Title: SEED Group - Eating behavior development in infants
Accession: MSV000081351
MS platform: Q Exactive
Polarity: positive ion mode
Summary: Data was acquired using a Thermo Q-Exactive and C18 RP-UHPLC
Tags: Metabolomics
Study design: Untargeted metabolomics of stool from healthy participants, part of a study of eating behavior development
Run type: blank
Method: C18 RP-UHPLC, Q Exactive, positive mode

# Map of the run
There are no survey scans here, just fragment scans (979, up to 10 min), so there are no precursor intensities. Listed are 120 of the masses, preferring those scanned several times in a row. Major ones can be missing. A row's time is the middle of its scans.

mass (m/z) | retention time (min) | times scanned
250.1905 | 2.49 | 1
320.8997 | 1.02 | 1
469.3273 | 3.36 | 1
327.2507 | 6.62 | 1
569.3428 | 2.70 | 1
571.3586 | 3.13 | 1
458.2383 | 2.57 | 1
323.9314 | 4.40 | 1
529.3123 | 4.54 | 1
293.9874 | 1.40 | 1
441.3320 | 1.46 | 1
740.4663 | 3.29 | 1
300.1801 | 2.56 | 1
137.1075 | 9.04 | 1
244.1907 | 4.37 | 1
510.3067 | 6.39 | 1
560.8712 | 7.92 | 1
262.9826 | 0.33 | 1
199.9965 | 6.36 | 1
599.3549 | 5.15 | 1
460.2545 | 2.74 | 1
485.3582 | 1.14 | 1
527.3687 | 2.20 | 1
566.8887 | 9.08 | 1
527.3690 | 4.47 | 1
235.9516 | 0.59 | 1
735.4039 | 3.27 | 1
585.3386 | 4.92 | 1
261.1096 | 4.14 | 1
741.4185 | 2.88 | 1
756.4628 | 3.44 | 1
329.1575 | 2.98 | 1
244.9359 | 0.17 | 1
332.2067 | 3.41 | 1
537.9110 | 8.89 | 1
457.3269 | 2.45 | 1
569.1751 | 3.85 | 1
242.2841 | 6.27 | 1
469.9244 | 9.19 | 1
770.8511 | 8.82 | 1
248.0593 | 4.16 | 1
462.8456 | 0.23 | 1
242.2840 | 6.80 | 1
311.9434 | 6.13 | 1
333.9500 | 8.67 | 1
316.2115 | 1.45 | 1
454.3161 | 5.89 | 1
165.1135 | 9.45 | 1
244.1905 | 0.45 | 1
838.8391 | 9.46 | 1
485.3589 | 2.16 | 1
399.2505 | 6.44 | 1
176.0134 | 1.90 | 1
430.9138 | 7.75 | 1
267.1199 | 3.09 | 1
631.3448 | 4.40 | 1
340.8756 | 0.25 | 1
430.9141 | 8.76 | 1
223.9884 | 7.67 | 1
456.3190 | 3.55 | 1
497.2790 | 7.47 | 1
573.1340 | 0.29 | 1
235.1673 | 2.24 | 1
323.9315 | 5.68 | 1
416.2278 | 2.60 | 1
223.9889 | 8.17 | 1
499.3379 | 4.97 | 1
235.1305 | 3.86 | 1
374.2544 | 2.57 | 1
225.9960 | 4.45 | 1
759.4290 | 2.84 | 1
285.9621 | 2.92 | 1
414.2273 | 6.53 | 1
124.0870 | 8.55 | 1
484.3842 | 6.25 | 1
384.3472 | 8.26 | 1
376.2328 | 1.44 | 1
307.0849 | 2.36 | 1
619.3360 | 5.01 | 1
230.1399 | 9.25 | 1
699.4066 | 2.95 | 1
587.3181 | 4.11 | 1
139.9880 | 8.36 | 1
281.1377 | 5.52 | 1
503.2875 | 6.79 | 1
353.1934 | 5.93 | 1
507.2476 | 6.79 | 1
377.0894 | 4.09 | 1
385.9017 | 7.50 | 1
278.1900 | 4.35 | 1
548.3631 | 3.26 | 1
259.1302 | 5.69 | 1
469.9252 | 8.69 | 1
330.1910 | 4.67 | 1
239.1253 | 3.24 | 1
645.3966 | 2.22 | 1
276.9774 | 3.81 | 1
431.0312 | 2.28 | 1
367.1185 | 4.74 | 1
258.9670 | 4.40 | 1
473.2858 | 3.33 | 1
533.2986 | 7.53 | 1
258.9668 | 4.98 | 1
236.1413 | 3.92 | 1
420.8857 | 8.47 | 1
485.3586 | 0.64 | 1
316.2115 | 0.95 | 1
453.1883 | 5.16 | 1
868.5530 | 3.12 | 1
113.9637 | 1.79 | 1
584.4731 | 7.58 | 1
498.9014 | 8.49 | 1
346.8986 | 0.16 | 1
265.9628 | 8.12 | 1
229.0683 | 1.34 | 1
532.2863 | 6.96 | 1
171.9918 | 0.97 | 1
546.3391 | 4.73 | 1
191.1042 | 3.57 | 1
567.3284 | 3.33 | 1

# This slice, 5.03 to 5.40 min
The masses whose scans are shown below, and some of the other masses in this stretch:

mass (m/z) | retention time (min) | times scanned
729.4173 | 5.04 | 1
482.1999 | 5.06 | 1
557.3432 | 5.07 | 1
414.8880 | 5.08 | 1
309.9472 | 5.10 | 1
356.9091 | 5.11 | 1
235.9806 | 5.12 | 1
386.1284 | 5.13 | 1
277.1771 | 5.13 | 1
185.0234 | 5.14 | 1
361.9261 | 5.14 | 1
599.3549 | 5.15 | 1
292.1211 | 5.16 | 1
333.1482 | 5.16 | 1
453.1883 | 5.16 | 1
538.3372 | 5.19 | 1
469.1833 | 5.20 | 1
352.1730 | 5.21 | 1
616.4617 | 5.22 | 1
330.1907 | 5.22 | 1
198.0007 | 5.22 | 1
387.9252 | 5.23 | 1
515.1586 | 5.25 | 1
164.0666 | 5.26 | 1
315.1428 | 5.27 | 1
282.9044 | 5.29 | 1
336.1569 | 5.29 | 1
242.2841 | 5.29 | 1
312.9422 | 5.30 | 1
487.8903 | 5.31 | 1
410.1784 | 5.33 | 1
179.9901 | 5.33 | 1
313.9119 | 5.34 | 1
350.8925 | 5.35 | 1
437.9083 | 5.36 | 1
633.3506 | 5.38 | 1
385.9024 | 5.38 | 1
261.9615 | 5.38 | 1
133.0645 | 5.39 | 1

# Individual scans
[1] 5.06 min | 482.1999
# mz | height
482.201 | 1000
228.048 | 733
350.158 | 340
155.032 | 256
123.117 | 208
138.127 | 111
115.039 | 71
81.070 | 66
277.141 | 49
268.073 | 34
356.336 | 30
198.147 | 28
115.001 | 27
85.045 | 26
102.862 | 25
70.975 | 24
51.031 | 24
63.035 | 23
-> Neutral losses: C5H8O4 to 350.158. Low-mass fragments fit 138.127 C9H16N+, 123.117 C9H15+, 115.039 C5H7O3+, 81.070 C6H9+. No formula scored well. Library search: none.

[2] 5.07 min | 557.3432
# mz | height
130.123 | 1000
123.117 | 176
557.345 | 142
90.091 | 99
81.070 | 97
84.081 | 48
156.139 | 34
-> Low-mass fragments fit 130.123 C7H16NO+, 123.117 C9H15+, 90.091 C4H12NO+, 81.070 C6H9+. Candidate ion formulas, none certain: C28H49N2O9+ 0.49. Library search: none.

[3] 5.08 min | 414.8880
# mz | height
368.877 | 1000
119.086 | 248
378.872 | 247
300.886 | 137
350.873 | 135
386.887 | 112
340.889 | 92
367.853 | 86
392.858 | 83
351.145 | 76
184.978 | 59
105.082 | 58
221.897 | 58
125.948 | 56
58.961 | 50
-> Likely inorganic or metal-containing ion.

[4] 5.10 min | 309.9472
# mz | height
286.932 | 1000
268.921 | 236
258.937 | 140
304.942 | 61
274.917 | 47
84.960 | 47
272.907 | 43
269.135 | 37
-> Likely inorganic or metal-containing ion.

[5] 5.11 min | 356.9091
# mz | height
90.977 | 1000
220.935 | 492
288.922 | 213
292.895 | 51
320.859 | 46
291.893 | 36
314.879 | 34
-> Likely inorganic or metal-containing ion. A better scan would help confirm this.

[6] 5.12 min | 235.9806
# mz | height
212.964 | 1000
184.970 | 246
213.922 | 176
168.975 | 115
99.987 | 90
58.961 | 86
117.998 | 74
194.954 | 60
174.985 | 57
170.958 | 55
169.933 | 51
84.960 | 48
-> Likely inorganic or metal-containing ion.

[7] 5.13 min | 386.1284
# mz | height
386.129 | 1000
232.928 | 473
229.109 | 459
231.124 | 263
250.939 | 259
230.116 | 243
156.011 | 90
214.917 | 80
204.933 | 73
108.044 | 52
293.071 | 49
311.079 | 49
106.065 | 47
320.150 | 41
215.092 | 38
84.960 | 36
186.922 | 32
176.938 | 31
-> C18H20N5O3S+; most likely C18H19N5O3S as [M+H]+. No structure assigned. Class: Benzene and substituted derivatives.
Structure candidates for C18H19N5O3S [M+H]+, most likely first:
- 0.11 Nc1ccc(S(=O)(=O)Nc2nc3ccccc3nc2N2CCOCC2)cc1
- 0.89 something else
Peaks:
- 106.065: C7H8N+
- 108.044: C6H6NO+
- 156.011: C6H6NO2S+
- 215.092: C11H11N4O+
- 229.109: C12H13N4O+
- 230.116: C12H14N4O+•
- 231.124: C12H15N4O+
- 293.071: C12H13N4O3S+ (C6H7N lost)
- 320.150: C18H18N5O+ (H2O2S lost)
- 386.129: C18H20N5O3S+ (precursor)

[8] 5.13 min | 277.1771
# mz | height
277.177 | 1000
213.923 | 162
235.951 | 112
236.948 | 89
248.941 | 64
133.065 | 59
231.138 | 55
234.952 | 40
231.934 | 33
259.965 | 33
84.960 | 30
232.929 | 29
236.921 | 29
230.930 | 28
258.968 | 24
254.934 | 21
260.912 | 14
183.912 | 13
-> Tentative composition C15H26NaO3+. A better scan would help confirm this.

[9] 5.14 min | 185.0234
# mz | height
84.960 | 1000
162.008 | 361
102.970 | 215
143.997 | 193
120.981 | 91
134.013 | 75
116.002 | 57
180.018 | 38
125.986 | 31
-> Reads as calcium adduct ion (CaC5H9N2O3+).

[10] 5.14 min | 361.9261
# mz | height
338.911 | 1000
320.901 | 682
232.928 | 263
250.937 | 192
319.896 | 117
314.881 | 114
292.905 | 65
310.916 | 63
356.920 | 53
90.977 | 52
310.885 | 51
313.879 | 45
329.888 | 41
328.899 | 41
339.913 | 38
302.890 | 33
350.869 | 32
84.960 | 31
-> Likely inorganic or metal-containing ion.

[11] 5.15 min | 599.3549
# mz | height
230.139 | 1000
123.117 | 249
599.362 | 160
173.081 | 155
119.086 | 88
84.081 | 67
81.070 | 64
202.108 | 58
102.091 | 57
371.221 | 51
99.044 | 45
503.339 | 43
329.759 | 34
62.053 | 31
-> Tentative composition C33H52NaO8+. Another ion of the same compound would help confirm this. Much of the strong signal is not assigned to this ion.

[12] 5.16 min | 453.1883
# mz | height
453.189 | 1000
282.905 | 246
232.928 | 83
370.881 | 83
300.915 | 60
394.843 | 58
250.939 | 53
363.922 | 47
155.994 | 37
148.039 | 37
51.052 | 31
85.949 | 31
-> Ion formula C24H30NaO7+; adduct and structure open. Another ion of the same compound would help confirm this.

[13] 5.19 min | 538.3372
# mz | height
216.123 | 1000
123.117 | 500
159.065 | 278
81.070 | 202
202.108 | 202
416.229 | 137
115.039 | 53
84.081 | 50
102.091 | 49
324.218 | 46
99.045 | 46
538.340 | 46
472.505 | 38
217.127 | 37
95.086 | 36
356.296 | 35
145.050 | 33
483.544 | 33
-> Candidate ion formulas, none certain: C29H48NO8+ 0.77. Assuming C29H48NO8+: fragments: 416.229 C20H34NO8+, 324.218 C18H30NO4+, 216.123 C10H18NO4+, 202.108 C9H16NO4+, 159.065 C7H11O4+, 123.117 C9H15+, 115.039 C5H7O3+, 102.091 C5H12NO+, 99.045 C5H7O2+, 84.081 C5H10N+, 81.070 C6H9+. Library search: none.

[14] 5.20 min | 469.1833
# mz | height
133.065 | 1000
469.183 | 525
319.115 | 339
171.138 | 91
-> Tentative composition C24H30NaO8+.
Peaks:
- 133.065: C9H9O+
- 171.138: C10H19O2+
- 319.115: C15H20NaO6+
- 469.183: C24H30NaO8+ (precursor)

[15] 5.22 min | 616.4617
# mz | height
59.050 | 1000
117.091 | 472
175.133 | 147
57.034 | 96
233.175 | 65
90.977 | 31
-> Likely PPG (10), CC(O)COC(C)COC(C)COC(C)COC(C)COC(C)COC(C)COC(C)COC(C)COC(C)CO (C30H62O11, [M+NH4]+).
Structure candidates for C30H62O11 [M+NH4]+, most likely first:
- 0.81 PPG (10), CC(O)COC(C)COC(C)COC(C)COC(C)COC(C)COC(C)COC(C)COC(C)COC(C)CO
- 0.06 CC(O)COC(C)COC(C)COC(C)COC(C)COCC(C)OCC(C)OCC(C)OCC(C)OCC(C)O
- 0.13 something else
Peaks:
- 57.034: C3H5O+
- 59.050: C3H7O+
- 117.091: C6H13O2+
- 175.133: C9H19O3+
- 233.175: C12H25O4+

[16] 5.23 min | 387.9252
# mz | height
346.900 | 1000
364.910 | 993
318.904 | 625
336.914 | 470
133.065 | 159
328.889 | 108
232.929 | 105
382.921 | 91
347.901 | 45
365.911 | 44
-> Likely inorganic or metal-containing ion.

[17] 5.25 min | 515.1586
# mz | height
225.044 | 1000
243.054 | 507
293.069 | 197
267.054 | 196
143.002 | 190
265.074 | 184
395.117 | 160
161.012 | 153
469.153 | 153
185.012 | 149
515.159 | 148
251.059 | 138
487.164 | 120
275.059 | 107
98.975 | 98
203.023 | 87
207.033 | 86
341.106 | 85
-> Neutral losses: CO to 487.164, CH2O2 to 469.153. No formula scored well. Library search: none.

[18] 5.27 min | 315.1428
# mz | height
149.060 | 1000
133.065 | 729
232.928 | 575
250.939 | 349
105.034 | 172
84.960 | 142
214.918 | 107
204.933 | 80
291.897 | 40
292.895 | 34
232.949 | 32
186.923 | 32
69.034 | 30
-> Tentative composition C15H23O7+. Another ion of the same compound would help confirm this.
Peaks:
- 105.034: C7H5O+
- 133.065: C9H9O+
- 149.060: C9H9O2+

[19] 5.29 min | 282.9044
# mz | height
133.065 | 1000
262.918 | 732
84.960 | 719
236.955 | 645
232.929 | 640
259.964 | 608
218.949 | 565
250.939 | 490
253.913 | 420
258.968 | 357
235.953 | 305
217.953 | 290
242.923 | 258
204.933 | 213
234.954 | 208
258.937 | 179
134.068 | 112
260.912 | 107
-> Likely inorganic or metal-containing ion.

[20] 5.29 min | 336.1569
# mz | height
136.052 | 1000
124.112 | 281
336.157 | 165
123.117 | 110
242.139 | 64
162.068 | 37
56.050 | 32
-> Tentative composition C15H27ClNO5+.
Structure candidates for C15H26ClNO5 [M+H]+, most likely first:
- 0.15 CC1(C)CC(OC(=O)CCC(=O)O)CC(C)(C)N1OCCCl (in silico)
- 0.85 something else
Peaks:
- 123.117: C9H15+
- 124.112: C8H14N+
- 136.052: C5H11ClNO+
- 242.139: C12H20NO4+ (C3H7ClO lost)
- 336.157: C15H27ClNO5+ (precursor)

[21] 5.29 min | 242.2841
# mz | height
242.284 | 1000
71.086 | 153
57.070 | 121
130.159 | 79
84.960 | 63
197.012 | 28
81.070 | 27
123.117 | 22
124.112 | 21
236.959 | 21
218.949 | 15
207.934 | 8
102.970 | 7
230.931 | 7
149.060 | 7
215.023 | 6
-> Ion formula C16H36N+; adduct and structure open. Class: Organonitrogen compounds.
Peaks:
- 57.070: C4H9+
- 71.086: C5H11+
- 130.159: C8H20N+
- 242.284: C16H36N+ (precursor)

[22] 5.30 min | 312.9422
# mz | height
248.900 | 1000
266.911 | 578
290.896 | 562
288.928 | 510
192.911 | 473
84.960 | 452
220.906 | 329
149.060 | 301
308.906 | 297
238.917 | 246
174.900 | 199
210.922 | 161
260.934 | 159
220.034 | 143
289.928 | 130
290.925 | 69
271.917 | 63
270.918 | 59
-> Likely inorganic or metal-containing ion.

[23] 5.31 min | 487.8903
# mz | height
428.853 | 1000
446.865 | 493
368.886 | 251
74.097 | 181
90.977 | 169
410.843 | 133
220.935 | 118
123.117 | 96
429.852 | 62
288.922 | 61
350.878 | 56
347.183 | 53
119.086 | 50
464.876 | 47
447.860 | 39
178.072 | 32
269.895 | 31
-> Likely inorganic or metal-containing ion.

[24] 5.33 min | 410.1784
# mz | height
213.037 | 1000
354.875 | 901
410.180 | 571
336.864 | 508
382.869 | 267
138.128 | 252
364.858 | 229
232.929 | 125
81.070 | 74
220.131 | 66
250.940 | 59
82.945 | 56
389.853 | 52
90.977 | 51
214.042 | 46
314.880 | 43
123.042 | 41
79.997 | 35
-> Low-mass fragments fit 138.128 C9H16N+, 81.070 C6H9+. No formula scored well. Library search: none.

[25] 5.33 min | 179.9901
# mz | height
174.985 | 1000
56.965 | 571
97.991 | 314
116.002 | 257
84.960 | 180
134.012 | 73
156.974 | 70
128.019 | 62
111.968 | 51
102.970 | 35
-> Reads as calcium adduct ion (CaC5H6N3S+).

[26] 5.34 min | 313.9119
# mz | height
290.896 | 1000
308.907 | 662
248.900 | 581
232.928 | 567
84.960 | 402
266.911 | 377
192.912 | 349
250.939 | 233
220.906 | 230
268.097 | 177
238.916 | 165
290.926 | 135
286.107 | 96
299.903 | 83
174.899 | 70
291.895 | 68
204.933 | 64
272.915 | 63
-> Likely inorganic or metal-containing ion.

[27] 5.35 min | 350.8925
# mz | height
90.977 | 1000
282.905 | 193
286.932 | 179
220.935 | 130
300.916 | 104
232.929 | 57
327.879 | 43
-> Likely inorganic or metal-containing ion.

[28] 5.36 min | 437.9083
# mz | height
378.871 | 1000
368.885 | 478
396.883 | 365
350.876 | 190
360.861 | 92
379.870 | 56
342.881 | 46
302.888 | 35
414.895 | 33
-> Likely inorganic or metal-containing ion.

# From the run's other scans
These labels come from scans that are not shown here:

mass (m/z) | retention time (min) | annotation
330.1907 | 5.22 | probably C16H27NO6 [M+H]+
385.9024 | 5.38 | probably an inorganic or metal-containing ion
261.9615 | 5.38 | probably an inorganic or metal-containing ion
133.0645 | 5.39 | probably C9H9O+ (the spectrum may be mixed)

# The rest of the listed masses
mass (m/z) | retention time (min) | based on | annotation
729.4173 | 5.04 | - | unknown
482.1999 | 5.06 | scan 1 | unknown
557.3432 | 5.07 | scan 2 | unknown
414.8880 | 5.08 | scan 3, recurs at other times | probably an inorganic or metal-containing ion (perhaps background, or a peak's tail)
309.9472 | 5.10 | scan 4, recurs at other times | probably an inorganic or metal-containing ion (perhaps background, or a peak's tail)
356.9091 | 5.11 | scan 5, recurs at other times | probably an inorganic or metal-containing ion (perhaps background, or a peak's tail)
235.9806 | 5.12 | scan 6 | probably an inorganic or metal-containing ion
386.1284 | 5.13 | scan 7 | probably C18H19N5O3S [M+H]+
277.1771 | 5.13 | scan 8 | tentatively C15H26NaO3+
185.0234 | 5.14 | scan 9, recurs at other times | probably a calcium adduct ion (perhaps background, or a peak's tail)
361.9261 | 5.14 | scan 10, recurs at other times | probably an inorganic or metal-containing ion (perhaps background, or a peak's tail)
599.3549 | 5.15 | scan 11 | tentatively C33H52NaO8+ (the spectrum may be mixed)
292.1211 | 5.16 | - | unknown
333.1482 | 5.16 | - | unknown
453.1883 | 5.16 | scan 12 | probably C24H30NaO7+
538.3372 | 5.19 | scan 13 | unknown
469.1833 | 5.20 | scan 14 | tentatively C24H30NaO8+
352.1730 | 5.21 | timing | probably [M+Na]+ of the molecule that gives 330.1907 (C16H27NO6)
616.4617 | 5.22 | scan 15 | likely PPG (10), C30H62O11 [M+NH4]+, usually a lab contaminant
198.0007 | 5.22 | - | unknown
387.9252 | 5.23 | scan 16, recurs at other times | probably an inorganic or metal-containing ion (perhaps background, or a peak's tail)
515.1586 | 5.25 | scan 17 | unknown
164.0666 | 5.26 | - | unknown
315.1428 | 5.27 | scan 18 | tentatively C15H23O7+
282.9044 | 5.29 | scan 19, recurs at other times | probably an inorganic or metal-containing ion (perhaps background, or a peak's tail)
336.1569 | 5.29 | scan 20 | tentatively C15H27ClNO5+
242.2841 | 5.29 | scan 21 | C16H36N+
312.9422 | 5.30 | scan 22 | probably an inorganic or metal-containing ion
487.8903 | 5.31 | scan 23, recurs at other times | probably an inorganic or metal-containing ion (perhaps background, or a peak's tail)
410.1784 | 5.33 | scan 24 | unknown
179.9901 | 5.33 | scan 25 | probably a calcium adduct ion
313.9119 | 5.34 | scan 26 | probably an inorganic or metal-containing ion
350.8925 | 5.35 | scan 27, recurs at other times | probably an inorganic or metal-containing ion (perhaps background, or a peak's tail)
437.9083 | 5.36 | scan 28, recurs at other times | probably an inorganic or metal-containing ion (perhaps background, or a peak's tail)
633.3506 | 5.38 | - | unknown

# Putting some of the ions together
- At 5.22 min, 2 masses probably come from one molecule, C16H27NO6: 330.1907 [M+H]+ and 352.1730 [M+Na]+.